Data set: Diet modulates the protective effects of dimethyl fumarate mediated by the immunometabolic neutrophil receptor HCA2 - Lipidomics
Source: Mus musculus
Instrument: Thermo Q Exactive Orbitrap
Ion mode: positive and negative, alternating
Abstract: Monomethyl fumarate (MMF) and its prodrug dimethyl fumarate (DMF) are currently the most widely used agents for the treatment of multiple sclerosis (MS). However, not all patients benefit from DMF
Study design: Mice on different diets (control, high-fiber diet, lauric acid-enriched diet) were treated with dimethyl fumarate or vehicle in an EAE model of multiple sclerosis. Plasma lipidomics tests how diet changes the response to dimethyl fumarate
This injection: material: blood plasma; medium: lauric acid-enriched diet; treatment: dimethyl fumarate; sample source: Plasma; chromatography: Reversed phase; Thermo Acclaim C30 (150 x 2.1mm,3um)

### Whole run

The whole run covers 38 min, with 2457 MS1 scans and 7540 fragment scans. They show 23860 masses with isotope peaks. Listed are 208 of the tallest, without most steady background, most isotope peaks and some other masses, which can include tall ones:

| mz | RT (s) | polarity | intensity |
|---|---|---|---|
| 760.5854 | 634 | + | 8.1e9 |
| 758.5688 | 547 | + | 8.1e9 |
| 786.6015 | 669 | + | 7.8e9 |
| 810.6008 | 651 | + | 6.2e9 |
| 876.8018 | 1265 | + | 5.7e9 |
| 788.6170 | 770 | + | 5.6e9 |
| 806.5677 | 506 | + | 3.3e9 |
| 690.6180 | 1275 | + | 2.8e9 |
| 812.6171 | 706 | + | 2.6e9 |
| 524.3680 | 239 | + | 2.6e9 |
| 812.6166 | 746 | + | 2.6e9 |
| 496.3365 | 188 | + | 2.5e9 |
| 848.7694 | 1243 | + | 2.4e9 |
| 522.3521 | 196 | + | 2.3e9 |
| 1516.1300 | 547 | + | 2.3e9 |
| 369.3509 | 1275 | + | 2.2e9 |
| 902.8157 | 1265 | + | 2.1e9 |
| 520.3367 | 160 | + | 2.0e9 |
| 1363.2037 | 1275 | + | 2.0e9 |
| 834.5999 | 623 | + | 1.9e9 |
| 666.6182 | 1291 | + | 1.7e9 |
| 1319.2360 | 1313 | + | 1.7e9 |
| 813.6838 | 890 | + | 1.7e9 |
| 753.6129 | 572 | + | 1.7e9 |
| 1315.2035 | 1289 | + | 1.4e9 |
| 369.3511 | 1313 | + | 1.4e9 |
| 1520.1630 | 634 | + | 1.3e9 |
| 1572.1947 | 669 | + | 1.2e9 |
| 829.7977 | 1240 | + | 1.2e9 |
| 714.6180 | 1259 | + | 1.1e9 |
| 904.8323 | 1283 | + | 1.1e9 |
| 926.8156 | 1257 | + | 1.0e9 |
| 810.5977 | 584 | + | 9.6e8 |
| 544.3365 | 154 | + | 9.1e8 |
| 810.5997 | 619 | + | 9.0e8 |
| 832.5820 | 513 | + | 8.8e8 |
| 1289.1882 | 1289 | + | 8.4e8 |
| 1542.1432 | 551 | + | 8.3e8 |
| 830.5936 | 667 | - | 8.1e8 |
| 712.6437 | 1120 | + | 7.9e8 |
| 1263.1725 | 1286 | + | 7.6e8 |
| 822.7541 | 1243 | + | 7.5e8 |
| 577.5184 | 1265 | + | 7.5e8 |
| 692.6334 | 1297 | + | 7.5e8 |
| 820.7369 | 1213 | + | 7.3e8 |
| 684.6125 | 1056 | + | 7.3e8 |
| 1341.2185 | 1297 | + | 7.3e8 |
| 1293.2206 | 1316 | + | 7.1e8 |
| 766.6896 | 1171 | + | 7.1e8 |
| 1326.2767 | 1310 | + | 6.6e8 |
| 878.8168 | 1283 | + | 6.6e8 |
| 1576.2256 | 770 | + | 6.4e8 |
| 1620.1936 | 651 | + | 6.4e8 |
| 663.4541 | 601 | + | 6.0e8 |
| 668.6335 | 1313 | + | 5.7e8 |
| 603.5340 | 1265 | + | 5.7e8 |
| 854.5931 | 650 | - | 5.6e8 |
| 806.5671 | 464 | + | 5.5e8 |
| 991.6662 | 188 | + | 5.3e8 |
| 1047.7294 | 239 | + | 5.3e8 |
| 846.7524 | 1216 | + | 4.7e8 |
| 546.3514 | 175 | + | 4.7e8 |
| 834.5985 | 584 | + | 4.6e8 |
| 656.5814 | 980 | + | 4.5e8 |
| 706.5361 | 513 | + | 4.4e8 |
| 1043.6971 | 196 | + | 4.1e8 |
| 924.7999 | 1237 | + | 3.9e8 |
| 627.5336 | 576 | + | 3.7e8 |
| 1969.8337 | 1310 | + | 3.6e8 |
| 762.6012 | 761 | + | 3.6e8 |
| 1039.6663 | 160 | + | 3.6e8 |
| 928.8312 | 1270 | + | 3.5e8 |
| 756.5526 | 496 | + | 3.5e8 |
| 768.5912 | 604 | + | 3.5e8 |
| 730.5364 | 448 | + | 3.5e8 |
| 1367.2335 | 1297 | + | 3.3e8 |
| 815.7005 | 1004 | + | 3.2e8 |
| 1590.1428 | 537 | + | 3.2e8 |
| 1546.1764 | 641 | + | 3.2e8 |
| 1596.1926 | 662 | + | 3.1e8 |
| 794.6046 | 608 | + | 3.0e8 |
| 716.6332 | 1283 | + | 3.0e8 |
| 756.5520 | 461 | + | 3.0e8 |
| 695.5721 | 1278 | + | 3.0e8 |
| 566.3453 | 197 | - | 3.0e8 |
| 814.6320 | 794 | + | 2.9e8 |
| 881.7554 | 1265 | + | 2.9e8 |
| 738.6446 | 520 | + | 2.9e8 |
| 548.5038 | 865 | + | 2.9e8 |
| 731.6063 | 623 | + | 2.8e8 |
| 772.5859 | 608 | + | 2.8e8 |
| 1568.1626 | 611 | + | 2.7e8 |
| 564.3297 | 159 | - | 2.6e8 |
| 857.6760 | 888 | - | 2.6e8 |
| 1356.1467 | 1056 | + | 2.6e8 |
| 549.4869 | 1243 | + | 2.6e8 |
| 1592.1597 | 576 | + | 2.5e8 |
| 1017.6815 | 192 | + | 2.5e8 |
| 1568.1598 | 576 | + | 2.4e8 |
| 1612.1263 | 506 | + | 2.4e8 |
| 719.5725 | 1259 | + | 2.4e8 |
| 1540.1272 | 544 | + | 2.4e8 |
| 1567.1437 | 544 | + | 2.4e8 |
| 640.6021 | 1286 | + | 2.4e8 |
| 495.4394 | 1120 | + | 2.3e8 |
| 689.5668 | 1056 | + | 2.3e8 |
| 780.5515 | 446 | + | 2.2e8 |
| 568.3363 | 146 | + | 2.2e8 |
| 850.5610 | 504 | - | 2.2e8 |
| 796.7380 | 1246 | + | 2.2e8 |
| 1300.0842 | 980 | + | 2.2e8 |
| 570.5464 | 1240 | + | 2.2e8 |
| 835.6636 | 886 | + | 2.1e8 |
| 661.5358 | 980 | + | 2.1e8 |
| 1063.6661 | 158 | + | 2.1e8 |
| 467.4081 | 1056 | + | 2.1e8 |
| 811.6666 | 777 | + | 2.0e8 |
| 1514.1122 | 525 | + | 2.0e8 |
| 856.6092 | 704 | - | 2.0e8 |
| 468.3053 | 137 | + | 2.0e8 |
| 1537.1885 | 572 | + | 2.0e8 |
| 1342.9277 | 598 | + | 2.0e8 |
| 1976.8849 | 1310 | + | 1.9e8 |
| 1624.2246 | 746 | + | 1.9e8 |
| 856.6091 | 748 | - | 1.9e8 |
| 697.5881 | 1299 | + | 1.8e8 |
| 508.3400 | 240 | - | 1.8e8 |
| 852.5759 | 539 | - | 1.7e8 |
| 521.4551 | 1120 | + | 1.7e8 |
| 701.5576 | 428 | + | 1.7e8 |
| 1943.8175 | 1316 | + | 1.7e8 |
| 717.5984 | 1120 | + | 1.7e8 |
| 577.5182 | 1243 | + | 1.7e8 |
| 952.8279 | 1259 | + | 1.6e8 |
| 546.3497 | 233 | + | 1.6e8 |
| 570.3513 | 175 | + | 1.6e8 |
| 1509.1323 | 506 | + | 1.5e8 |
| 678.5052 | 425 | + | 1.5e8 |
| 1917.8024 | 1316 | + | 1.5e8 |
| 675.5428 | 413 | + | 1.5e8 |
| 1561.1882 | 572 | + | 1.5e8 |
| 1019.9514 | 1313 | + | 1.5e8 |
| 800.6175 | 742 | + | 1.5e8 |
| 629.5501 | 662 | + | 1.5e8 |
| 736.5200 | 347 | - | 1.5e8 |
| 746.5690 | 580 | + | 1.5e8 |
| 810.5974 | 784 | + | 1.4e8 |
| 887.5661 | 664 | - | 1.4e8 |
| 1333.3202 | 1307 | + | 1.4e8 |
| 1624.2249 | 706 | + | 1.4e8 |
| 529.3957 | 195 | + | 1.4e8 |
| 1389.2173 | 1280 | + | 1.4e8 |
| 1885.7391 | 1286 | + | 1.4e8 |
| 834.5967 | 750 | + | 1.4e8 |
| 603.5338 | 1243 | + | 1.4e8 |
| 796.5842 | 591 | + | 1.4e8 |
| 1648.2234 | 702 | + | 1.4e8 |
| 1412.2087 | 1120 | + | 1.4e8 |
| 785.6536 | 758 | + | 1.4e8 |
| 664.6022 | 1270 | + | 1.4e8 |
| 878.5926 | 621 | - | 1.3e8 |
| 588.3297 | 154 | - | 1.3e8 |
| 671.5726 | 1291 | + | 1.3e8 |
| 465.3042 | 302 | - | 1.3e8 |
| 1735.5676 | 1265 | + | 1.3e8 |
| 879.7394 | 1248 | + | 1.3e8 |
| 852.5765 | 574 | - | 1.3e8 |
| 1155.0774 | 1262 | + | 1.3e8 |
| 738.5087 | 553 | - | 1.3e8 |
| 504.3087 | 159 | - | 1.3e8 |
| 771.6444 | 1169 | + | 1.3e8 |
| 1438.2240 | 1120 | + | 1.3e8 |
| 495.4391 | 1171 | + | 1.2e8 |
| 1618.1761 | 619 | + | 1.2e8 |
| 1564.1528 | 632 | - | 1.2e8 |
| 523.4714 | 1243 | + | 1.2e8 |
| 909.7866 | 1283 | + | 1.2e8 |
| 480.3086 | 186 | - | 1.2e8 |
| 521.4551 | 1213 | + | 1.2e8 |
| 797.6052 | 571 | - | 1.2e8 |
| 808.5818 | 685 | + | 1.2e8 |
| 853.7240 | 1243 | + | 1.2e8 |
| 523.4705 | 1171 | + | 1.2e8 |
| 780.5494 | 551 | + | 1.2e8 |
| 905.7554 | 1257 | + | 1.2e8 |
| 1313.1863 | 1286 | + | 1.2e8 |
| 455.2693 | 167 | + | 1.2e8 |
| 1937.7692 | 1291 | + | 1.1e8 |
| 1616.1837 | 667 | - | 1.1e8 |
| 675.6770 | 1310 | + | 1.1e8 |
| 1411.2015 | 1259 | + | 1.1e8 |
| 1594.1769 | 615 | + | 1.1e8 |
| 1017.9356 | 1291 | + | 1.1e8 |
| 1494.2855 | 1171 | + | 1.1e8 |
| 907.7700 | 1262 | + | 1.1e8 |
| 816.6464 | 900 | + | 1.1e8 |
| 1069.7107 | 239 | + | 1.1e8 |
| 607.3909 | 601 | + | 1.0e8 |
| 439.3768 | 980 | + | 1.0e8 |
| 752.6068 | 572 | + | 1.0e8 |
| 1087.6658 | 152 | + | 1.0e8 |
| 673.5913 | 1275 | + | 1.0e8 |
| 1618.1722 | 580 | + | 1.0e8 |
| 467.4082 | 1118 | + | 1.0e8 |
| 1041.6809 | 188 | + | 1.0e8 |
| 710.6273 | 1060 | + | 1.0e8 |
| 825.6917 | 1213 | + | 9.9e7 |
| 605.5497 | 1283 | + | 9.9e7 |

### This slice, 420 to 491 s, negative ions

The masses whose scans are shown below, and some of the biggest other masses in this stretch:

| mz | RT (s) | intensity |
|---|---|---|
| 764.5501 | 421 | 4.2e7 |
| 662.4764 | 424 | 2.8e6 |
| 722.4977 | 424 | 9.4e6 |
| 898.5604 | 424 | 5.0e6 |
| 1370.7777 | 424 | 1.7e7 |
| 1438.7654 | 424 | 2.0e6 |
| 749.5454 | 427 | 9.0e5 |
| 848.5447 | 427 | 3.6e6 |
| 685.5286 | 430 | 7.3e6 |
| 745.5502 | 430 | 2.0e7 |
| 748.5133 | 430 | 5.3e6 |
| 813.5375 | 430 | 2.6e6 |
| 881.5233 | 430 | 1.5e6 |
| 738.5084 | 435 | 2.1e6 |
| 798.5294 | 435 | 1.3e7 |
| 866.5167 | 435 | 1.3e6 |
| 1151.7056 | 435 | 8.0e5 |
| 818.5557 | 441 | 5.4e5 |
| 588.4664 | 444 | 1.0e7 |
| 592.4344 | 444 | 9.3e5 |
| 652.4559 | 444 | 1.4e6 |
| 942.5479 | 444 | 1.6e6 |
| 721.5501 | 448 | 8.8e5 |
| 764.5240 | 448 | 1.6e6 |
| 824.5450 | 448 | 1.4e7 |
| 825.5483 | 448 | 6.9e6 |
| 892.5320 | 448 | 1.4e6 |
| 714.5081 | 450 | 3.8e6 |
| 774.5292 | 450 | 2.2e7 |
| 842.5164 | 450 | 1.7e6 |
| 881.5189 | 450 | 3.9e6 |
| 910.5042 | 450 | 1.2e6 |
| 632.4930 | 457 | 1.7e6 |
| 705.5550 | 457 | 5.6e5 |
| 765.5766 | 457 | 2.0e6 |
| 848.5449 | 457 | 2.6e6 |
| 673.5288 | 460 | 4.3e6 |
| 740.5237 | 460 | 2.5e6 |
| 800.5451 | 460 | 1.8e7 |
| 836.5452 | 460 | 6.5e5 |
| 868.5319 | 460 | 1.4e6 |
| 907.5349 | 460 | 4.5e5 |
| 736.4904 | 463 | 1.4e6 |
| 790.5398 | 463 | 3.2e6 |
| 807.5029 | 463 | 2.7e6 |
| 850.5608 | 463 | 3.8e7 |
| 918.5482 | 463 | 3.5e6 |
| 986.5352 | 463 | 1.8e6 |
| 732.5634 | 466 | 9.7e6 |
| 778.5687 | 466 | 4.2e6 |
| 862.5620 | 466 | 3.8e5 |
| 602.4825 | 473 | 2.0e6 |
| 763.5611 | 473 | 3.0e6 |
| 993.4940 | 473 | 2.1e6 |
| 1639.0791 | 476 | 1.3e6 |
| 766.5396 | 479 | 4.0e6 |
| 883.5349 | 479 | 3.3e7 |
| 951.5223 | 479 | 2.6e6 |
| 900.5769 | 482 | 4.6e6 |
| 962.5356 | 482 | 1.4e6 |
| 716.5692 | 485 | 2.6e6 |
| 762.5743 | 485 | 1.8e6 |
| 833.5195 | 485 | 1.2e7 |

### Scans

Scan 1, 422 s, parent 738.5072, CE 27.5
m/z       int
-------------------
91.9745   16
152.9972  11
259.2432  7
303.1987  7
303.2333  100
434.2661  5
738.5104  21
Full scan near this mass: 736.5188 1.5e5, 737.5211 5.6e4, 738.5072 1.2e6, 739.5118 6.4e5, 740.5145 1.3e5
Likely the lipid PE 36:4 (C41H74NO8P, [M-H]-). Estimated probability 0.74.
Peak assignments: m/z 152.9972 C3H6O5P- | m/z 259.2432 C19H31- | m/z 303.1987 C19H27O3- | m/z 303.2333 C20H31O2- | m/z 434.2661 C21H41NO6P- | m/z 738.5104 C41H73NO8P- precursor

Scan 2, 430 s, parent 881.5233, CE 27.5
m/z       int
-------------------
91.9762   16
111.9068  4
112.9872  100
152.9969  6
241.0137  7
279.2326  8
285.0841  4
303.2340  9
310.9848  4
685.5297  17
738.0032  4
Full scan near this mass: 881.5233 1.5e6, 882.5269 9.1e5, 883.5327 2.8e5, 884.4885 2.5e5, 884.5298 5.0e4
Best ion formula, uncertain: C47H78O13P-. A better scan would help confirm this. Estimated probability 0.70.
Peak assignments: m/z 112.9872 C4HO4- | m/z 152.9969 C3H6O5P- | m/z 279.2326 C18H31O2- | m/z 303.2340 C20H31O2-

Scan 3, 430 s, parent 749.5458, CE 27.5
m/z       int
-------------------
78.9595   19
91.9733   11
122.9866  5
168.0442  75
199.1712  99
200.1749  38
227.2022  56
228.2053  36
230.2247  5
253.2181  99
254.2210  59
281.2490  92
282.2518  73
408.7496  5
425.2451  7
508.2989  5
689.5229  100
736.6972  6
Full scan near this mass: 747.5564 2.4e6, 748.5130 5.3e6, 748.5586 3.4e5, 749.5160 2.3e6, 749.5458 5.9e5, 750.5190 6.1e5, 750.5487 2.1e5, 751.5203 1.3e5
Ion C39H78N2O9P-, likely [M+HCOO]- of C38H77N2O7P; structure open. Estimated probability 0.71. The spectrum may be mixed.
Peak assignments: m/z 78.9595 O3P- | m/z 122.9866 C2H4O4P- | m/z 168.0442 C4H11NO4P- | m/z 199.1712 C12H23O2- | m/z 227.2022 C14H27O2- | m/z 253.2181 C16H29O2- | m/z 281.2490 C18H33O2- | m/z 425.2451 C18H38N2O7P- | m/z 689.5229 C37H74N2O7P-

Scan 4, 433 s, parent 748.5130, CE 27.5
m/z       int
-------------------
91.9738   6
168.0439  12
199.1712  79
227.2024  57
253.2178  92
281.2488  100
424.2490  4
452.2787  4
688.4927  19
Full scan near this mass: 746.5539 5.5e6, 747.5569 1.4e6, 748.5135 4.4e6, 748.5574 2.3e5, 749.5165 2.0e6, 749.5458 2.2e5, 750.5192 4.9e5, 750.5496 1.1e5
Fragments are those of a phosphatidylcholine. Mass fits PC 30:1, C38H74NO8P, as [M+HCOO]-. Only the total of carbons and double bonds is known.
Peak assignments: m/z 168.0439 C4H11NO4P- | m/z 199.1712 C12H23O2- | m/z 227.2024 C14H27O2- | m/z 253.2178 C16H29O2- | m/z 281.2488 C18H33O2- | m/z 424.2490 C19H39NO7P- | m/z 452.2787 C21H43NO7P- | m/z 688.4927 C37H71NO8P-

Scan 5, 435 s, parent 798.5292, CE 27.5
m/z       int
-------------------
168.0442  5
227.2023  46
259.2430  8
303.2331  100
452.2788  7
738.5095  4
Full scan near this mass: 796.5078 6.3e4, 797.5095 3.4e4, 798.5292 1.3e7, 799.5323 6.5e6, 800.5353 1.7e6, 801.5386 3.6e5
Level 3: PC 14:0_20:4 | C42H76NO8P | [M+HCOO]-. Chain lengths come from the fragments; sn-positions and double-bond positions are open.
Peak assignments: m/z 168.0442 C4H11NO4P- | m/z 227.2023 C14H27O2- | m/z 259.2430 C19H31- | m/z 303.2331 C20H31O2- | m/z 452.2788 C21H43NO7P- | m/z 738.5095 C41H73NO8P-

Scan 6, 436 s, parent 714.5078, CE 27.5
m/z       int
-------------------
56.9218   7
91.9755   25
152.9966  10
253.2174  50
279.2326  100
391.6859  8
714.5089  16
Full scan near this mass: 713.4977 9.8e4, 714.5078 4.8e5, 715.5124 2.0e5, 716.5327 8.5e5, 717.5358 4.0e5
Ion C39H73NO8P-, likely [M-H]- of C39H74NO8P; structure open. Estimated probability 0.96.
Peak assignments: m/z 152.9966 C3H6O5P- | m/z 253.2174 C16H29O2- | m/z 279.2326 C18H31O2- | m/z 714.5089 C39H73NO8P- precursor

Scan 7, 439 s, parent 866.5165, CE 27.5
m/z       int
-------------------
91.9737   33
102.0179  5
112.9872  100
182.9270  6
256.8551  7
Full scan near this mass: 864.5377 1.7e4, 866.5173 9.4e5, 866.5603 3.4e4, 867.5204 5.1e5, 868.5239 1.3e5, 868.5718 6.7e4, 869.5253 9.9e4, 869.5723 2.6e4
Elutes with scan 5, and together they fit one molecule, C42H76NO8P, as [M+HCOO]- there and [M+HCOO+HCOONa]- here. The ion is then C44H78NNaO12P-.
Peak assignments: m/z 102.0179 CH5NNaO3-

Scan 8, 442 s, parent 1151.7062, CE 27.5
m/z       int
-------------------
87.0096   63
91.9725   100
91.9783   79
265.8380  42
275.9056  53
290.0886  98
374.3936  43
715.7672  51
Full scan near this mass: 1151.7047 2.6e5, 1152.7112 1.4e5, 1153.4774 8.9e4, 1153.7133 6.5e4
Ion C57H103N2O21-, likely [M-H]- of C57H104N2O21; structure open. Some main peaks are unassigned, so the spectrum may be mixed.

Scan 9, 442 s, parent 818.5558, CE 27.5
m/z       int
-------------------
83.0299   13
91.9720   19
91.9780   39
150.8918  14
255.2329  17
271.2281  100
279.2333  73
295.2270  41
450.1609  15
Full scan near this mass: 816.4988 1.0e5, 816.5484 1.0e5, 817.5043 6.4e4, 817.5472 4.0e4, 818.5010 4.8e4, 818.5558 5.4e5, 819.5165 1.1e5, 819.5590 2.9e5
Tentatively the lipid PC 34:2;O (C42H80NO9P, [M+HCOO]-). A better scan would help confirm this. Estimated probability 0.66.
Peak assignments: m/z 255.2329 C16H31O2- | m/z 271.2281 C16H31O3- | m/z 279.2333 C18H31O2- | m/z 295.2270 C18H31O3-

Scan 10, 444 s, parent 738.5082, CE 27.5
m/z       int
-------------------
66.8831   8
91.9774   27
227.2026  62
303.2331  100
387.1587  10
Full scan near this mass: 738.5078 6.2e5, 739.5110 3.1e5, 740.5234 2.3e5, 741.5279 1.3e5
Ion C41H73NO8P-, likely [M-H]- of C41H74NO8P; structure open. Estimated probability 0.75. Class: Glycerophospholipids.
Structure candidates for C41H74NO8P [M-H]-, most likely first: CCC=CCC=CCC=CCC=CCCCCCCC(=O)OC(COC(=O)CCCCCCCCCCCCC)COP(=O)(O)OCCN(C)C 0.22 | CCCCCC=CCC=CCC=CCC=CCCCC(=O)OCC(COP(=O)(O)OCCN(C)C)OC(=O)CCCCCCCCCCCCC 0.07 | CCCCCC=CCC=CCC=CCC=CCCCC(=O)OC(COC(=O)CCCCCCCCCCCCC)COP(=O)(O)OCCN(C)C 0.05 | CCCCCC=CCC=CCC=CCC=CCCCC(=O)OCC(O)COP(=O)(O)OCCNC(=O)CCCCCCCCCCCCCCC 0.04 | CCC=CCC=CCC=CCC=CCCCCCCC(=O)OCC(O)COP(=O)(O)OCCNC(=O)CCCCCCCCCCCCCCC 0.04 | none of these 0.58
Peak assignments: m/z 227.2026 C14H27O2- | m/z 303.2331 C20H31O2-

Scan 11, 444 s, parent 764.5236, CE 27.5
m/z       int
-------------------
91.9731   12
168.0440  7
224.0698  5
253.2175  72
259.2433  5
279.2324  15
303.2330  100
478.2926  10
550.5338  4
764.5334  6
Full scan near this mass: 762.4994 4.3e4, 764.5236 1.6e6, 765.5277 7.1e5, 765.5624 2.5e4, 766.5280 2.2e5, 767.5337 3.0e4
Ion C43H75NO8P-, likely [M-H]- of C43H76NO8P; structure open. Estimated probability 0.98.
Structure candidates for C43H76NO8P [M-H]-, most likely first: CCCCCC=CCC=CCC=CCC=CCCCC(=O)OC(COC(=O)CCCCCCCC=CCCCCCC)COP(=O)(O)OCCN(C)C 0.29 | CCCCCC=CCC=CCC=CCC=CCCCC(=O)OCC(COP(=O)(O)OCCN(C)C)OC(=O)CCCCCCCC=CCCCCCC 0.17 | none of these 0.54
Peak assignments: m/z 168.0440 C4H11NO4P- | m/z 224.0698 C7H15NO5P- | m/z 253.2175 C16H29O2- | m/z 259.2433 C19H31- | m/z 279.2324 C18H31O2- | m/z 303.2330 C20H31O2- | m/z 478.2926 C23H45NO7P- | m/z 764.5334 C43H75NO8P- precursor

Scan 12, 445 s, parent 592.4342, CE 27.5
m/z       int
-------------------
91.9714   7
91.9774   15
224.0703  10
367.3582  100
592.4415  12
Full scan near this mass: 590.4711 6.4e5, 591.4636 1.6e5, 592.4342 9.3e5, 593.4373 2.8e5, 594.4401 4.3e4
The ion is C31H63NO7P-. This ion alone may not settle the call. Estimated probability 0.92.
Peak assignments: m/z 224.0703 C7H15NO5P- | m/z 367.3582 C24H47O2- | m/z 592.4415 C31H63NO7P- precursor

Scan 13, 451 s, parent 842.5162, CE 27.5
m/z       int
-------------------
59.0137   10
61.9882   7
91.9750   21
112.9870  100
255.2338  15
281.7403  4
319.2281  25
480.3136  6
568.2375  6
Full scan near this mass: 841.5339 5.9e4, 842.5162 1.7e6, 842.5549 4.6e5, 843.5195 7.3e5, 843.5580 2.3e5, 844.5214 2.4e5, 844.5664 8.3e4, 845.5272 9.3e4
The ion is C42H78NNaO12P-. This ion alone may not settle the call. Estimated probability 0.94.
Peak assignments: m/z 59.0137 C2H3O2- | m/z 255.2338 C16H31O2- | m/z 480.3136 C23H47NO7P-

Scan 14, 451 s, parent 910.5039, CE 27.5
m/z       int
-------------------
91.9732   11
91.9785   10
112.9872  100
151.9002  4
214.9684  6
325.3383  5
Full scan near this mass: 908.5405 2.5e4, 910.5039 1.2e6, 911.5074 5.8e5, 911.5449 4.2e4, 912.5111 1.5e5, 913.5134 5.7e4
Best ion formula, uncertain: C45H76F3NO12P-. This ion alone may not settle the call. Estimated probability 0.58.

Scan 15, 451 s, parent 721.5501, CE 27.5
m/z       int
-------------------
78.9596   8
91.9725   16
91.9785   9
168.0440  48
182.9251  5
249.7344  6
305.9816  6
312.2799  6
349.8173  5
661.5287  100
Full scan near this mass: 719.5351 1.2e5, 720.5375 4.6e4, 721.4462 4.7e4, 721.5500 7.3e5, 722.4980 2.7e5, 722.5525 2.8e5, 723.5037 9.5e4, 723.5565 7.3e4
[M+HCOO]- of SM 32:0;O2, C37H77N2O6P (rule-based lipid annotation). Only the total of carbons and double bonds is known.
Peak assignments: m/z 78.9596 O3P- | m/z 168.0440 C4H11NO4P- | m/z 661.5287 C36H74N2O6P-

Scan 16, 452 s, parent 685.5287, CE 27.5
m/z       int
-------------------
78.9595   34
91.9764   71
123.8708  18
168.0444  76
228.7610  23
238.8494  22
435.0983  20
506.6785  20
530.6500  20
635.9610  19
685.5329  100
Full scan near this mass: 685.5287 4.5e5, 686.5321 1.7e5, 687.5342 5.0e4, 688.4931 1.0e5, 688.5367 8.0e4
Best ion formula, uncertain: C38H74N2O6P-.

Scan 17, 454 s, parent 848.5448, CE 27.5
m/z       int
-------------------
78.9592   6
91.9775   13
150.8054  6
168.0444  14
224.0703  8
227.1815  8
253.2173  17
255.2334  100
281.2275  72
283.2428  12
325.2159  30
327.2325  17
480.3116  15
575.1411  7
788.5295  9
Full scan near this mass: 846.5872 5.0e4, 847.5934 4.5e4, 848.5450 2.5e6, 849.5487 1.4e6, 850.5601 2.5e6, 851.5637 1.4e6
Likely the lipid PC 38:7 (C46H78NO8P, [M+HCOO]-). Estimated probability 0.81.
Peak assignments: m/z 78.9592 O3P- | m/z 168.0444 C4H11NO4P- | m/z 224.0703 C7H15NO5P- | m/z 227.1815 C17H23- | m/z 253.2173 C16H29O2- | m/z 255.2334 C16H31O2- | m/z 283.2428 C21H31- | m/z 788.5295 C45H75NO8P-

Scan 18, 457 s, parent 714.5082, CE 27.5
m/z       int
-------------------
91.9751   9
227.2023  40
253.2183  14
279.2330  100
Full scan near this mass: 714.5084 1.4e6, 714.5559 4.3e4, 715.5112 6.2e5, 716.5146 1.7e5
Ion C39H73NO8P-, likely [M-H]- of C39H74NO8P; structure open. Estimated probability 0.98.
Structure candidates for C39H74NO8P [M-H]-, most likely first: CCCCCC=CCC=CCCCCCCCC(=O)OC(COC(=O)CCCCCCCCCCCCC)COP(=O)(O)OCCN(C)C 0.26 | CCCCCC=CCC=CCCCCCCCC(=O)OCC(COP(=O)(O)OCCN(C)C)OC(=O)CCCCCCCCCCCCC 0.22 | none of these 0.52
Peak assignments: m/z 227.2023 C14H27O2- | m/z 253.2183 C16H29O2- | m/z 279.2330 C18H31O2-

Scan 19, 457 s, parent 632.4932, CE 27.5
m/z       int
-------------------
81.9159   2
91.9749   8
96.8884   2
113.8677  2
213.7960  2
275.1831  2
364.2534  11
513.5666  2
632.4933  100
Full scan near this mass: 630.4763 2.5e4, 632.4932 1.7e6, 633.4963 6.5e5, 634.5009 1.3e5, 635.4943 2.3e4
Candidate ion formulas, none certain: C38H66NO6- 0.11. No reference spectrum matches.

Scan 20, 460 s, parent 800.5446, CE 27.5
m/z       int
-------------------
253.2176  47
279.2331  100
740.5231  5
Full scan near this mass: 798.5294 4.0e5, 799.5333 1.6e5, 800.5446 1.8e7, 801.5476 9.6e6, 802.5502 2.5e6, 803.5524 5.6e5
Lipid: PC 16:1_18:2 (C42H78NO8P, [M+HCOO]-). Double-bond positions are not determined.
Peak assignments: m/z 253.2176 C16H29O2- | m/z 279.2331 C18H31O2- | m/z 740.5231 C41H75NO8P-

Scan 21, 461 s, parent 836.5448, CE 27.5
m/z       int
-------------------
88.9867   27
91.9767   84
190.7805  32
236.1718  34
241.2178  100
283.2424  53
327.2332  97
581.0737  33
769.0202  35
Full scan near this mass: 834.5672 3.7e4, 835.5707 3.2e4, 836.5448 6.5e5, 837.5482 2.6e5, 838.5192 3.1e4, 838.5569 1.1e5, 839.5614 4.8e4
Comes out with scan 20, and together they fit one molecule, C42H78NO8P, as [M+HCOO]- there and [M-H+CH3COONa]- here. Going by this scan only: The ion is C46H79NO10P-. Estimated probability 0.98.
Peak assignments: m/z 241.2178 C15H29O2- | m/z 283.2424 C21H31-

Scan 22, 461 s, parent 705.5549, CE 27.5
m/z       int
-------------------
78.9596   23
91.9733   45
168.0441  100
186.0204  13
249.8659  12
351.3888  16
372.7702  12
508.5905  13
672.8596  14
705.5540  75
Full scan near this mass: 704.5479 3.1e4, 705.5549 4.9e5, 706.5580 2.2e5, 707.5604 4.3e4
Best ion formula, uncertain: C38H78N2O7P-. This ion alone may not settle the call. Estimated probability 0.64.
Peak assignments: m/z 78.9596 O3P- | m/z 168.0441 C4H11NO4P- | m/z 705.5540 C38H78N2O7P- precursor

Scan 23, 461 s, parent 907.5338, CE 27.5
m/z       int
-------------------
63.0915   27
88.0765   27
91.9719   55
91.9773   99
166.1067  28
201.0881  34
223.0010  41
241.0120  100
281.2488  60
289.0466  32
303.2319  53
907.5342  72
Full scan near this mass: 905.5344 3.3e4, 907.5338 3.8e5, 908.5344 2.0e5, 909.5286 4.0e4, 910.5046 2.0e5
Ion C49H80O13P-, likely [M-H]- of C49H81O13P; structure open. Estimated probability 0.80.
Peak assignments: m/z 223.0010 C6H8O7P- | m/z 241.0120 C6H10O8P- | m/z 281.2488 C18H33O2- | m/z 289.0466 C11H14O7P- | m/z 303.2319 C20H31O2- | m/z 907.5342 C49H80O13P- precursor

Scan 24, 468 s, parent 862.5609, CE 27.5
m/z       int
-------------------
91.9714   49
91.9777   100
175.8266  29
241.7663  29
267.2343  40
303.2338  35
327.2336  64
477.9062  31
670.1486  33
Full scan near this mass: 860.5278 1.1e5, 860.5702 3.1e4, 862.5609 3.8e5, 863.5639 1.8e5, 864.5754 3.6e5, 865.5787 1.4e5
Best ion formula, uncertain: C48H81NO10P-. Some main peaks are unassigned, so the spectrum may be mixed.

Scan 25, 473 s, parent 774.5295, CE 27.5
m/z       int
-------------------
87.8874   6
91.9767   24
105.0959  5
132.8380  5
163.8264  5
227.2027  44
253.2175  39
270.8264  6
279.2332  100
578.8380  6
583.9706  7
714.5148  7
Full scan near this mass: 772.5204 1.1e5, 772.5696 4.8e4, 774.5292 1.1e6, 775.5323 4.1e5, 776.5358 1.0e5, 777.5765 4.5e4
[M+HCOO]- of PC 32:2, C40H76NO8P (rule-based lipid annotation).
Peak assignments: m/z 227.2027 C14H27O2- | m/z 253.2175 C16H29O2- | m/z 279.2332 C18H31O2-

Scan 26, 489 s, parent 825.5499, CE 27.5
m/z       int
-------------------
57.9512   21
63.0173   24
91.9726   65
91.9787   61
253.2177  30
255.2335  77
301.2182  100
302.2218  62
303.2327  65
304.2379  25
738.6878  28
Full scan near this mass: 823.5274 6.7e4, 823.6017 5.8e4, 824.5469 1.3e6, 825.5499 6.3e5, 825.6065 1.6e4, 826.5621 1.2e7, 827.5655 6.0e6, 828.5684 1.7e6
Best ion formula, uncertain: C45H79NO10P-. What was isolated is the M+1 isotope of that ion.

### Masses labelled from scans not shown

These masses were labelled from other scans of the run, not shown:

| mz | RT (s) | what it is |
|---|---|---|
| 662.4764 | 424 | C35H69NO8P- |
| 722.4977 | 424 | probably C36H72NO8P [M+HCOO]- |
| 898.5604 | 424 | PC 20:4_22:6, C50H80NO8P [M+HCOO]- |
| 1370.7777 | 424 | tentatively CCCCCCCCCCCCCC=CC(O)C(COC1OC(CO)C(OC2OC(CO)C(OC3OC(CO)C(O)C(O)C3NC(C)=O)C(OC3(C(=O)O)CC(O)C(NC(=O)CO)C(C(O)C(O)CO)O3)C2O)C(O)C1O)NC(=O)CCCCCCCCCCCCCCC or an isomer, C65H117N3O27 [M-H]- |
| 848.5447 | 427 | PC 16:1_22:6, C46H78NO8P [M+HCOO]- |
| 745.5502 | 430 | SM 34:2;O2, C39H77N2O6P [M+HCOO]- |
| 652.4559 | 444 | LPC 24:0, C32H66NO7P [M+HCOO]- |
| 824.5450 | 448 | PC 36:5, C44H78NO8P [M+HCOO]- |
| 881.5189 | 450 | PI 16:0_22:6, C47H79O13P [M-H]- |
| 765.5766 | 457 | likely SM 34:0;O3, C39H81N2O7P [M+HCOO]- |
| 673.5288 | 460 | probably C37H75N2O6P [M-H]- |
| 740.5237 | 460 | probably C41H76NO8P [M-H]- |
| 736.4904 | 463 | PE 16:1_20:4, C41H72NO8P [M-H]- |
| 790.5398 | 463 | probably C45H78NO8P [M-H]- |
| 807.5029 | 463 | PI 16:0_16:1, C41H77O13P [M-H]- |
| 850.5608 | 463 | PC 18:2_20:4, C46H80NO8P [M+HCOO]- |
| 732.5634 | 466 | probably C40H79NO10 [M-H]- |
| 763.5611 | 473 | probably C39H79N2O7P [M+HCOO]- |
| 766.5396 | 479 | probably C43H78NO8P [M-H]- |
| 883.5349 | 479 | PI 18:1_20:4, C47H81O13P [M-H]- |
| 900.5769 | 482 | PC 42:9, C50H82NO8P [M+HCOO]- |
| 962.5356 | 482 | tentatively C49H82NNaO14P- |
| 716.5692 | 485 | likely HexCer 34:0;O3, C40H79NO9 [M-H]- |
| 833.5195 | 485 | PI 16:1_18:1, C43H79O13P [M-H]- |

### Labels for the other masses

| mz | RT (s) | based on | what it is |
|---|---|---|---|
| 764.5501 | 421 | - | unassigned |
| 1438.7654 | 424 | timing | probably [M-H+HCOONa]- of the molecule that gives 1370.7777 (C65H117N3O27) |
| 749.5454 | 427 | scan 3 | probably C38H77N2O7P [M+HCOO]- (the spectrum may be mixed) |
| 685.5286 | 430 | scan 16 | tentatively C38H74N2O6P- |
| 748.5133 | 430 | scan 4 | PC 30:1, C38H74NO8P [M+HCOO]- |
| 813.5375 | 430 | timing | probably [M+HCOO+HCOONa]- of the molecule that gives 745.5502 (SM 34:2;O2) |
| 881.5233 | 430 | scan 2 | tentatively C47H78O13P- |
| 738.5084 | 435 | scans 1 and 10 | likely PE 36:4, C41H74NO8P [M-H]- |
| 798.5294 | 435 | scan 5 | PC 14:0_20:4, C42H76NO8P [M+HCOO]- |
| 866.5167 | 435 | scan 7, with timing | probably [M+HCOO+HCOONa]- of the molecule that gives 798.5294 (PC 14:0_20:4) |
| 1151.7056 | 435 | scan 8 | probably C57H104N2O21 [M-H]- (the spectrum may be mixed) |
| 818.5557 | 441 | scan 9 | tentatively PC 34:2;O, C42H80NO9P [M+HCOO]- |
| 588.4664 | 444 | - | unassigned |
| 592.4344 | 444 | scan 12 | probably C31H63NO7P- |
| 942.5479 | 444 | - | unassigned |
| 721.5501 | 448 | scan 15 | SM 32:0;O2, C37H77N2O6P [M+HCOO]- |
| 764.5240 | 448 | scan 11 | probably C43H76NO8P [M-H]- |
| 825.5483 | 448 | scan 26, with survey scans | probably an isotope peak of 824.5450 |
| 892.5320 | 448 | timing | probably [M+HCOO+HCOONa]- of the molecule that gives 824.5450 (PC 36:5) |
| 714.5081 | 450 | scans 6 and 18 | probably C39H74NO8P [M-H]- |
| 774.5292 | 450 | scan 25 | PC 32:2, C40H76NO8P [M+HCOO]- |
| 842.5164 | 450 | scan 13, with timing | probably [M+HCOO+HCOONa]- of the molecule that gives 774.5292 (PC 32:2) |
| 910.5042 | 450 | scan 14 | tentatively C45H76F3NO12P- |
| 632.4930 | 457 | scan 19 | unassigned |
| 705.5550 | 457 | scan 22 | tentatively C38H78N2O7P- |
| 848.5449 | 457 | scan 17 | likely PC 38:7, C46H78NO8P [M+HCOO]- |
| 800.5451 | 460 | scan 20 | PC 16:1_18:2, C42H78NO8P [M+HCOO]- |
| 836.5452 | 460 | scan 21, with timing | C46H79NO10P-, though it may just be [M-H+CH3COONa]- of the molecule that gives 800.5451 (PC 16:1_18:2) |
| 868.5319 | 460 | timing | probably [M+HCOO+HCOONa]- of the molecule that gives 800.5451 (PC 16:1_18:2) |
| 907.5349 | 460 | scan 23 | probably C49H81O13P [M-H]- |
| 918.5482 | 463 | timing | probably [M+HCOO+HCOONa]- of the molecule that gives 850.5608 (PC 18:2_20:4) |
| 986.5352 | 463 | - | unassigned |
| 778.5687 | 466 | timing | probably [M+HCOO]- of the molecule that gives 732.5634 (C40H79NO10) |
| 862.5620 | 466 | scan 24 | tentatively C48H81NO10P- (the spectrum may be mixed) |
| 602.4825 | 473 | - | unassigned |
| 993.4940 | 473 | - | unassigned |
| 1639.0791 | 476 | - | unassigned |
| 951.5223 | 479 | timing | probably [M-H+HCOONa]- of the molecule that gives 883.5349 (PI 18:1_20:4) |
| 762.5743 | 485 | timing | probably [M+HCOO]- of the molecule that gives 716.5692 (likely HexCer 34:0;O3) |

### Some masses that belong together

- At 424 s, 2 masses probably come from one molecule, tentatively CCCCCCCCCCCCCC=CC(O)C(COC1OC(CO)C(OC2OC(CO)C(OC3OC(CO)C(O)C(O)C3NC(C)=O)C(OC3(C(=O)O)CC(O)C(NC(=O)CO)C(C(O)C(O)CO)O3)C2O)C(O)C1O)NC(=O)CCCCCCCCCCCCCCC or an isomer (C65H117N3O27): 1370.7777 [M-H]- and 1438.7654 [M-H+HCOONa]-.
- At 430 s, 2 masses probably come from one molecule, SM 34:2;O2 (C39H77N2O6P): 745.5502 [M+HCOO]- and 813.5375 [M+HCOO+HCOONa]-.
- At 435 s, 2 masses probably come from one molecule, PC 14:0_20:4 (C42H76NO8P): 798.5294 [M+HCOO]- and 866.5167 [M+HCOO+HCOONa]-.
- At 448 s, 2 masses probably come from one molecule, PC 36:5 (C44H78NO8P): 824.5450 [M+HCOO]- and 892.5320 [M+HCOO+HCOONa]-.
- At 450 s, 2 masses probably come from one molecule, PC 32:2 (C40H76NO8P): 774.5292 [M+HCOO]- and 842.5164 [M+HCOO+HCOONa]-.
- At 460 s, 2 masses probably come from one molecule, PC 16:1_18:2 (C42H78NO8P): 800.5451 [M+HCOO]- and 868.5319 [M+HCOO+HCOONa]-.
- At 463 s, 2 masses probably come from one molecule, PC 18:2_20:4 (C46H80NO8P): 850.5608 [M+HCOO]- and 918.5482 [M+HCOO+HCOONa]-.
- At 466 s, 2 masses probably come from one molecule, C40H79NO10: 732.5634 [M-H]- and 778.5687 [M+HCOO]-.
- At 479 s, 2 masses probably come from one molecule, PI 18:1_20:4 (C47H81O13P): 883.5349 [M-H]- and 951.5223 [M-H+HCOONa]-.
- At 485 s, 2 masses probably come from one molecule, likely HexCer 34:0;O3 (C40H79NO9): 716.5692 [M-H]- and 762.5743 [M+HCOO]-.